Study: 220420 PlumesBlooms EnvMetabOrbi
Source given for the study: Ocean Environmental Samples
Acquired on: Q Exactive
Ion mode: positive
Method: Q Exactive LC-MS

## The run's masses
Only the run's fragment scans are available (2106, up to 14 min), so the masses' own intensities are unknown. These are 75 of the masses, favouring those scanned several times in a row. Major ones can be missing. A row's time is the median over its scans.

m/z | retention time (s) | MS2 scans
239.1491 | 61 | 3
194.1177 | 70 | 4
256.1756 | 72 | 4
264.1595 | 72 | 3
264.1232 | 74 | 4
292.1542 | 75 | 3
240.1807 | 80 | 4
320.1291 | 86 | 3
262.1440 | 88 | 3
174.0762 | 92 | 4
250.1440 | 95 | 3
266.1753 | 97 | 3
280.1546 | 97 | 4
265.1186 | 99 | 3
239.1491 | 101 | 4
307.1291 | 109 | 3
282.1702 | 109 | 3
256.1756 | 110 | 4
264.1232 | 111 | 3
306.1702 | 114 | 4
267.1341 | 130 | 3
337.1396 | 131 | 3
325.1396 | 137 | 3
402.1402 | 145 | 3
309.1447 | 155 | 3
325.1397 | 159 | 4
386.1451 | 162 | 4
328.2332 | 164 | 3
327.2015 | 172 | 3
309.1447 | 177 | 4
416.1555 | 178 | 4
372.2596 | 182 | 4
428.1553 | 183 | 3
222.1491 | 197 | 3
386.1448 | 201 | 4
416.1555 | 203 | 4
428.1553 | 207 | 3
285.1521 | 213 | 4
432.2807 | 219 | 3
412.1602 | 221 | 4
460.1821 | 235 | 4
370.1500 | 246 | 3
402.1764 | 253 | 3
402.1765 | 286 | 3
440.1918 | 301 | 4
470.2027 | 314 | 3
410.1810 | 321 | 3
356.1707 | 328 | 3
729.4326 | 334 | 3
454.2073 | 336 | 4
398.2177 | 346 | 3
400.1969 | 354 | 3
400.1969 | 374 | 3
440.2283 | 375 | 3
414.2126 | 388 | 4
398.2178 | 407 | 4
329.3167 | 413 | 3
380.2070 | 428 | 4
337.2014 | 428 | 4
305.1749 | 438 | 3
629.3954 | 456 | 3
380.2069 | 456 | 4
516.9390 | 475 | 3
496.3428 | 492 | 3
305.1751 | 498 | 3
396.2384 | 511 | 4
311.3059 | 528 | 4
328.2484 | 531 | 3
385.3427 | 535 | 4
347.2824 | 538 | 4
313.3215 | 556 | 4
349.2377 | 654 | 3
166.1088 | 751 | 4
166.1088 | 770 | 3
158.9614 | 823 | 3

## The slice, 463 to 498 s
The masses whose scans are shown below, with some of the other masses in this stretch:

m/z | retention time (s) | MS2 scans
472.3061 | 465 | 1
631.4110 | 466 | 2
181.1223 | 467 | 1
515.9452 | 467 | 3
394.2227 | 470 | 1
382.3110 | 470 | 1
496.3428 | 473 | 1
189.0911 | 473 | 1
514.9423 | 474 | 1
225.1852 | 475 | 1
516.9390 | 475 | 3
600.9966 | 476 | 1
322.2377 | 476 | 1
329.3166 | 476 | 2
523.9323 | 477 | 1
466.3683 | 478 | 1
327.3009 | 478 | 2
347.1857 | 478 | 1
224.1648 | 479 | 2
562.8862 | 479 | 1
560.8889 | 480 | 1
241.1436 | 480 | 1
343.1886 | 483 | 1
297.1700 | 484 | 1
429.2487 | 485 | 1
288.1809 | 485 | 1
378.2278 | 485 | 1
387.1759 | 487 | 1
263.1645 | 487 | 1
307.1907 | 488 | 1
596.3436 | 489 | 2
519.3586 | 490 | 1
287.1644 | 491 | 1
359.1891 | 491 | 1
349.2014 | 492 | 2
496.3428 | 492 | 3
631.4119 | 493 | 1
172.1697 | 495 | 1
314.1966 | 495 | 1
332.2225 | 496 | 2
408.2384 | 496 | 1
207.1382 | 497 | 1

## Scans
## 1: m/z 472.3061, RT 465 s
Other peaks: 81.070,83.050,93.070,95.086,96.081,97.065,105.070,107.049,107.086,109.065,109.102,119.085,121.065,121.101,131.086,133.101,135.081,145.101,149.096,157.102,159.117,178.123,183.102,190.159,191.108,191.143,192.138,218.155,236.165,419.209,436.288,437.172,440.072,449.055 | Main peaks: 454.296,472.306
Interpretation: Composition C28H42NO5+; not identified further.
Assigned peaks:
- 472.306 C28H42NO5+ (precursor)
- 454.296 C28H40NO4+ (loss of H2O)
- 236.165 C14H22NO2+
- 192.138 C12H18NO+
- 191.143 C13H19O+
- 190.159 C13H20N+
- 183.102 C10H15O3+
- 178.123 C11H16NO+
- 149.096 C10H13O+
- 135.081 C9H11O+
- 121.101 C9H13+
- 119.085 C9H11+
- 109.065 C7H9O+
- 107.086 C8H11+
- 107.049 C7H7O+
- 105.070 C8H9+
- 95.086 C7H11+
- 93.070 C7H9+
- 81.070 C6H9+

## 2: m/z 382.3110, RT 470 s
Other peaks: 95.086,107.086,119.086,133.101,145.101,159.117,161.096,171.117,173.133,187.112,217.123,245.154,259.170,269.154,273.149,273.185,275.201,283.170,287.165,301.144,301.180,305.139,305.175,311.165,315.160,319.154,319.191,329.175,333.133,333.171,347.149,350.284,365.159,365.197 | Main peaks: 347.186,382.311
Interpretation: Precursor loses CH4O to 350.284. By mass alone: 173.133 C13H17+, 171.117 C13H15+, 159.117 C12H15+, 145.101 C11H13+, 133.101 C10H13+, 119.086 C9H11+, 107.086 C8H11+, 95.086 C7H11+. No formula scored well. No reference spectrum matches.

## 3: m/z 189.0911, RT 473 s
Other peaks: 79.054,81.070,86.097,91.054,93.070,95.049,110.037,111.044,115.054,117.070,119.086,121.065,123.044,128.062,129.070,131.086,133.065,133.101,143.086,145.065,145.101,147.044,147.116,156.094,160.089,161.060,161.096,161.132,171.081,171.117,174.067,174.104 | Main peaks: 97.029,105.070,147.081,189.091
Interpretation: Composition C12H13O2+; not identified further.
Assigned peaks:
- 189.091 C12H13O2+ (precursor)
- 174.067 C11H10O2+•
- 171.081 C12H11O+ (loss of H2O)
- 161.096 C11H13O+ (loss of CO)
- 161.060 C10H9O2+ (loss of C2H4)
- 147.081 C10H11O+ (loss of C2H2O)
- 147.044 C9H7O2+ (loss of C3H6)
- 145.101 C11H13+ (loss of CO2)
- 145.065 C10H9O+ (loss of C2H4O)
- 143.086 C11H11+ (loss of CH2O2)
- 133.101 C10H13+ (loss of C2O2)
- 133.065 C9H9O+ (loss of C3H4O)
- 131.086 C10H11+ (loss of C2H2O2)
- 129.070 C10H9+ (loss of C2H4O2)
- 128.062 C10H8+•
- 123.044 C7H7O2+ (loss of C5H6)
- 121.065 C8H9O+ (loss of C4H4O)
- 119.086 C9H11+ (loss of C3H2O2)
- 117.070 C9H9+ (loss of C3H4O2)
- 115.054 C9H7+ (loss of C3H6O2)
- 111.044 C6H7O2+ (loss of C6H6)
- 105.070 C8H9+ (loss of C4H4O2)
- 97.029 C5H5O2+ (loss of C7H8)
- 95.049 C6H7O+ (loss of C6H6O)
- 93.070 C7H9+ (loss of C5H4O2)
- 91.054 C7H7+ (loss of C5H6O2)
- 81.070 C6H9+
- 79.054 C6H7+

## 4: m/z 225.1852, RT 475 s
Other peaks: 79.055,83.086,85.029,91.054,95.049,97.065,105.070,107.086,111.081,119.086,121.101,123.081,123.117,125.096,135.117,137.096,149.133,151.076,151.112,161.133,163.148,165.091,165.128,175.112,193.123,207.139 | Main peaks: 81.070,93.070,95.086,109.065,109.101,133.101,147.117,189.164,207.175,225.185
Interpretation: Composition C14H25O2+; not identified further.
Assigned peaks:
- 225.185 C14H25O2+ (precursor)
- 207.175 C14H23O+ (loss of H2O)
- 189.164 C14H21+ (loss of 2 H2O)
- 165.128 C11H17O+ (loss of C3H8O)
- 163.148 C12H19+ (loss of C2H6O2)
- 161.133 C12H17+
- 151.112 C10H15O+ (loss of C4H10O)
- 149.133 C11H17+ (loss of C3H8O2)
- 147.117 C11H15+
- 137.096 C9H13O+ (loss of C5H12O)
- 135.117 C10H15+ (loss of C4H10O2)
- 125.096 C8H13O+
- 123.117 C9H15+
- 123.081 C8H11O+
- 121.101 C9H13+
- 119.086 C9H11+
- 111.081 C7H11O+
- 109.101 C8H13+
- 109.065 C7H9O+
- 107.086 C8H11+
- 105.070 C8H9+
- 97.065 C6H9O+
- 95.086 C7H11+
- 95.049 C6H7O+
- 93.070 C7H9+
- 91.054 C7H7+
- 85.029 C4H5O2+
- 83.086 C6H11+
- 81.070 C6H9+
- 79.055 C6H7+

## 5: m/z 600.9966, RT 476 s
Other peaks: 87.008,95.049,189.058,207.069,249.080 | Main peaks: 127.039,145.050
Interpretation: By mass alone: 145.050 C6H9O4+, 127.039 C6H7O3+, 87.008 C3H3O3+. No formula scored well. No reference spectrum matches.

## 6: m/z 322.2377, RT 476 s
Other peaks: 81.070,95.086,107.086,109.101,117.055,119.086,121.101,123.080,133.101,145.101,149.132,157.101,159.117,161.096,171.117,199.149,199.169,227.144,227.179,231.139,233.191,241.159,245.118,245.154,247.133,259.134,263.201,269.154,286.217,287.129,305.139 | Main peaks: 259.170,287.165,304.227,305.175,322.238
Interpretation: Composition C19H32NO3+; not identified further.
Assigned peaks:
- 322.238 C19H32NO3+ (precursor)
- 304.227 C19H30NO2+ (loss of H2O)
- 286.217 C19H28NO+ (loss of 2 H2O)
- 263.201 C17H27O2+ (loss of C2H5NO)
- 259.170 C17H23O2+
- 245.154 C16H21O2+
- 241.159 C17H21O+
- 233.191 C16H25O+ (loss of C3H7NO2)
- 227.179 C17H23+
- 227.144 C16H19O+
- 199.169 C12H23O2+
- 171.117 C13H15+
- 161.096 C11H13O+
- 159.117 C12H15+
- 157.101 C12H13+
- 149.132 C11H17+
- 145.101 C11H13+
- 133.101 C10H13+
- 123.080 C8H11O+
- 121.101 C9H13+
- 119.086 C9H11+
- 117.055 C5H9O3+
- 109.101 C8H13+
- 107.086 C8H11+
- 95.086 C7H11+
- 81.070 C6H9+

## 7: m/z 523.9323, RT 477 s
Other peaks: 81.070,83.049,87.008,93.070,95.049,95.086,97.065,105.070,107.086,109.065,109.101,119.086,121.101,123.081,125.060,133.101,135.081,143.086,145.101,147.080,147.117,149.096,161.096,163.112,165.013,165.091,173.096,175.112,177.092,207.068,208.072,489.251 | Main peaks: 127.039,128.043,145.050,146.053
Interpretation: By mass alone: 165.091 C10H13O2+, 163.112 C11H15O+, 149.096 C10H13O+, 147.117 C11H15+, 145.101 C11H13+, 145.050 C6H9O4+, 143.086 C11H11+, 135.081 C9H11O+, 133.101 C10H13+, 127.039 C6H7O3+, 125.060 C7H9O2+, 123.081 C8H11O+, 121.101 C9H13+, 119.086 C9H11+, 109.101 C8H13+, 109.065 C7H9O+, 107.086 C8H11+, 105.070 C8H9+, 97.065 C6H9O+, 95.086 C7H11+, 95.049 C6H7O+, 93.070 C7H9+, 87.008 C3H3O3+, 83.049 C5H7O+, 81.070 C6H9+. No formula scored well. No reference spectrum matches.

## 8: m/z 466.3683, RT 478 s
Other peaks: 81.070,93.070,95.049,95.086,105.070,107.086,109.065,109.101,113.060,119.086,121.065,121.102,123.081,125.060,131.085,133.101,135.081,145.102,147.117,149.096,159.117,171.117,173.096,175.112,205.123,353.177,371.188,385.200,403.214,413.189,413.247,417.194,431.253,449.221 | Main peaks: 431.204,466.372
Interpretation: By mass alone: 171.117 C13H15+, 159.117 C12H15+, 149.096 C10H13O+, 147.117 C11H15+, 145.102 C11H13+, 135.081 C9H11O+, 133.101 C10H13+, 131.085 C10H11+, 125.060 C7H9O2+, 123.081 C8H11O+, 121.102 C9H13+, 121.065 C8H9O+, 119.086 C9H11+, 113.060 C6H9O2+, 109.101 C8H13+, 109.065 C7H9O+, 107.086 C8H11+, 105.070 C8H9+, 95.086 C7H11+, 95.049 C6H7O+, 93.070 C7H9+, 81.070 C6H9+. No formula scored well. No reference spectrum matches.

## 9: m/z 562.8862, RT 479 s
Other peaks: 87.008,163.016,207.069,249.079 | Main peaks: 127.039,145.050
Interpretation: By mass alone: 145.050 C6H9O4+, 127.039 C6H7O3+, 87.008 C3H3O3+. No formula scored well. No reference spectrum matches.

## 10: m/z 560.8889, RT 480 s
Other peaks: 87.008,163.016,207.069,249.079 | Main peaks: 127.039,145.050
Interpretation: By mass alone: 145.050 C6H9O4+, 127.039 C6H7O3+, 87.008 C3H3O3+. No formula scored well. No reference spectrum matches.

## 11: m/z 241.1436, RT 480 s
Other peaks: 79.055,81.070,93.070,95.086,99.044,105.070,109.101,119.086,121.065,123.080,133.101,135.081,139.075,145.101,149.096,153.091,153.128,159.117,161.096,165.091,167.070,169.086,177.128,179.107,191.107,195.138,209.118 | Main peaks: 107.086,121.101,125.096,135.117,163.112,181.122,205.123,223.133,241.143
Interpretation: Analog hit: 3-Butylidene-6,7-dihydroxy-4,5,6,7-tetrahydro-2-benzofuran-1(3H)-one | CCC=Cc1oc(O)c2c1CCC(O)C2O | [M+H]+ | delta +16.0313 | +CH4. Ion C13H21O4+, neutral C13H20O4. The formula is firmer than the structure.
Assigned peaks:
- 241.143 C13H21O4+ (precursor)
- 223.133 C13H19O3+ (loss of H2O)
- 205.123 C13H17O2+ (loss of 2 H2O)
- 195.138 C12H19O2+ (loss of CH2O2)
- 181.122 C11H17O2+ (loss of C2H4O2)
- 179.107 C11H15O2+ (loss of C2H6O2)
- 177.128 C12H17O+ (loss of CH2O2 + H2O)
- 165.091 C10H13O2+ (loss of C3H8O2)
- 163.112 C11H15O+ (loss of C2H6O3)
- 161.096 C11H13O+
- 159.117 C12H15+
- 153.128 C10H17O+ (loss of C3H4O3)
- 153.091 C9H13O2+ (loss of C4H8O2)
- 149.096 C10H13O+ (loss of C3H8O3)
- 145.101 C11H13+
- 139.075 C8H11O2+
- 135.117 C10H15+
- 135.081 C9H11O+
- 133.101 C10H13+
- 125.096 C8H13O+
- 123.080 C8H11O+
- 121.101 C9H13+
- 121.065 C8H9O+
- 119.086 C9H11+
- 109.101 C8H13+
- 107.086 C8H11+
- 105.070 C8H9+
- 95.086 C7H11+
- 93.070 C7H9+
- 81.070 C6H9+
- 79.055 C6H7+

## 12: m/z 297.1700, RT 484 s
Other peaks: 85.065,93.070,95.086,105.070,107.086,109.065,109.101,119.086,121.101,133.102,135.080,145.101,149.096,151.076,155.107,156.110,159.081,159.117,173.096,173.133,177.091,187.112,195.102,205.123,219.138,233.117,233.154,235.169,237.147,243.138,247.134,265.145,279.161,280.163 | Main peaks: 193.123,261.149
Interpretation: Composition C16H25O5+; not identified further.
Assigned peaks:
- 265.145 C15H21O4+ (loss of CH4O)
- 261.149 C16H21O3+ (loss of 2 H2O)
- 247.134 C15H19O3+
- 243.138 C16H19O2+ (loss of 3 H2O)
- 235.169 C15H23O2+ (loss of CH2O3)
- 233.154 C15H21O2+ (loss of CH2O2 + H2O)
- 233.117 C14H17O3+
- 219.138 C14H19O2+ (loss of C2H6O3)
- 205.123 C13H17O2+ (loss of C3H8O3)
- 195.102 C11H15O3+
- 193.123 C12H17O2+
- 187.112 C13H15O+
- 177.091 C11H13O2+
- 159.117 C12H15+
- 155.107 C9H15O2+
- 151.076 C9H11O2+
- 145.101 C11H13+
- 109.065 C7H9O+
- 107.086 C8H11+
- 85.065 C5H9O+

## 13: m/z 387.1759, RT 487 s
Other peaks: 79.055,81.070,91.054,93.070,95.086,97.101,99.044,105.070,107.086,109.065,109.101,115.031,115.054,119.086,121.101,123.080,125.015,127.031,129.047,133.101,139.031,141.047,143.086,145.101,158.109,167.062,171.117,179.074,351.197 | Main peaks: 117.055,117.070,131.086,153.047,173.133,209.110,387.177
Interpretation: By mass alone: 173.133 C13H17+, 145.101 C11H13+, 133.101 C10H13+, 131.086 C10H11+, 121.101 C9H13+, 119.086 C9H11+, 117.070 C9H9+, 117.055 C5H9O3+, 109.101 C8H13+, 107.086 C8H11+, 105.070 C8H9+, 95.086 C7H11+, 93.070 C7H9+, 91.054 C7H7+, 81.070 C6H9+. Tentative formulas, best first: C20H32ClO3S+ 0.11. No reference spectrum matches.

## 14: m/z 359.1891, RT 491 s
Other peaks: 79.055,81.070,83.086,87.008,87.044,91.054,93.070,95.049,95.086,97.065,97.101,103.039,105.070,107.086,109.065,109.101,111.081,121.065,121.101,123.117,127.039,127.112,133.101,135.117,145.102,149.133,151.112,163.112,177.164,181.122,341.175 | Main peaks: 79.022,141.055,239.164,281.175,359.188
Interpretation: Tentative formulas, best first: C18H31O5S+ 0.57. Assuming C18H31O5S+: fragments: 281.175 C16H25O4+, 239.164 C14H23O3+, 181.122 C11H17O2+, 177.164 C13H21+, 163.112 C11H15O+, 151.112 C10H15O+, 145.102 C11H13+, 141.055 C7H9O3+, 135.117 C10H15+, 133.101 C10H13+, 127.112 C8H15O+, 127.039 C6H7O3+, 123.117 C9H15+, 121.101 C9H13+, 121.065 C8H9O+, 111.081 C7H11O+, 109.101 C8H13+, 109.065 C7H9O+, 107.086 C8H11+, 105.070 C8H9+, 103.039 C4H7O3+, 97.101 C7H13+, 97.065 C6H9O+, 95.086 C7H11+, 95.049 C6H7O+, 93.070 C7H9+, 91.054 C7H7+, 87.044 C4H7O2+, 87.008 C3H3O3+, 83.086 C6H11+, 81.070 C6H9+, 79.055 C6H7+, 79.022 C2H7OS+. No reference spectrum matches.

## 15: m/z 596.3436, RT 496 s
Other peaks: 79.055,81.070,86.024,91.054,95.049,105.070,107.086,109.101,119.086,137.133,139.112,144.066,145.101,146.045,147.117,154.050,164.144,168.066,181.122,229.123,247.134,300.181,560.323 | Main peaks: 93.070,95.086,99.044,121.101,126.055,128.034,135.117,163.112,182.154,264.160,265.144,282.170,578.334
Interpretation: Composition C31H50NO10+; not identified further.
Assigned peaks:
- 578.334 C31H48NO9+ (loss of H2O)
- 560.323 C31H46NO8+ (loss of 2 H2O)
- 300.181 C15H26NO5+
- 282.170 C15H24NO4+
- 265.144 C15H21O4+
- 264.160 C15H22NO3+
- 247.134 C15H19O3+
- 229.123 C15H17O2+
- 182.154 C11H20NO+
- 181.122 C11H17O2+
- 168.066 C8H10NO3+
- 164.144 C11H18N+
- 163.112 C11H15O+
- 154.050 C7H8NO3+
- 147.117 C11H15+
- 146.045 C5H8NO4+
- 145.101 C11H13+
- 144.066 C6H10NO3+
- 139.112 C9H15O+
- 137.133 C10H17+
- 135.117 C10H15+
- 128.034 C5H6NO3+
- 126.055 C6H8NO2+
- 121.101 C9H13+
- 119.086 C9H11+
- 109.101 C8H13+
- 107.086 C8H11+
- 105.070 C8H9+
- 99.044 C5H7O2+
- 95.086 C7H11+
- 95.049 C6H7O+
- 93.070 C7H9+
- 91.054 C7H7+
- 86.024 C3H4NO2+
- 81.070 C6H9+
- 79.055 C6H7+

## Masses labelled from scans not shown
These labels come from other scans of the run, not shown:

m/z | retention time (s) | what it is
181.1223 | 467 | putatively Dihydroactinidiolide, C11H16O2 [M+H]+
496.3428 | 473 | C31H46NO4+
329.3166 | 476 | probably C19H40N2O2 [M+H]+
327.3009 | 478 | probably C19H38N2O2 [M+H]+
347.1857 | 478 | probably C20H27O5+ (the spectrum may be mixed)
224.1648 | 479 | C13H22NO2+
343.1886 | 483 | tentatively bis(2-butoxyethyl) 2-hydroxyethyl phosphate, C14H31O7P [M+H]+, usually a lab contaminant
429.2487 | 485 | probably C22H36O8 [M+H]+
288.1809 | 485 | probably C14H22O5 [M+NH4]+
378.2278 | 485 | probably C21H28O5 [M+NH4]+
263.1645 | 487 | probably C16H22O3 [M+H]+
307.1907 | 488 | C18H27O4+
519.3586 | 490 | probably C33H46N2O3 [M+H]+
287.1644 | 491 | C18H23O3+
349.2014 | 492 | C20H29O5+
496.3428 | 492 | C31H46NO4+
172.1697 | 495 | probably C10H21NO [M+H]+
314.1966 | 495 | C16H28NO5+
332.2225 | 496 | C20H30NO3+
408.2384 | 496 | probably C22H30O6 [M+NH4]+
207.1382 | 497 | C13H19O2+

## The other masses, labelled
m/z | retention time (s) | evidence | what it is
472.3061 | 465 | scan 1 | C28H42NO5+
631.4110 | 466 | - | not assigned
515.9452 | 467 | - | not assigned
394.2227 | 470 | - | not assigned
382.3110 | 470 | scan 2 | not assigned
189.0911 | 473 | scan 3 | C12H13O2+
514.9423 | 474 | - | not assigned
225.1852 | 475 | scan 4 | C14H25O2+
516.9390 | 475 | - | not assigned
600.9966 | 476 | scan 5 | not assigned
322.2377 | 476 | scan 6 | C19H32NO3+
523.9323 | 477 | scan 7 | not assigned
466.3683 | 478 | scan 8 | not assigned
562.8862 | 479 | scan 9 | not assigned
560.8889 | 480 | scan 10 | not assigned
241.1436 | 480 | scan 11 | probably C13H20O4 [M+H]+
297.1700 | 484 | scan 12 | C16H25O5+
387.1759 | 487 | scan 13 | not assigned
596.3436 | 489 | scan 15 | C31H50NO10+
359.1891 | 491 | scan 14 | not assigned
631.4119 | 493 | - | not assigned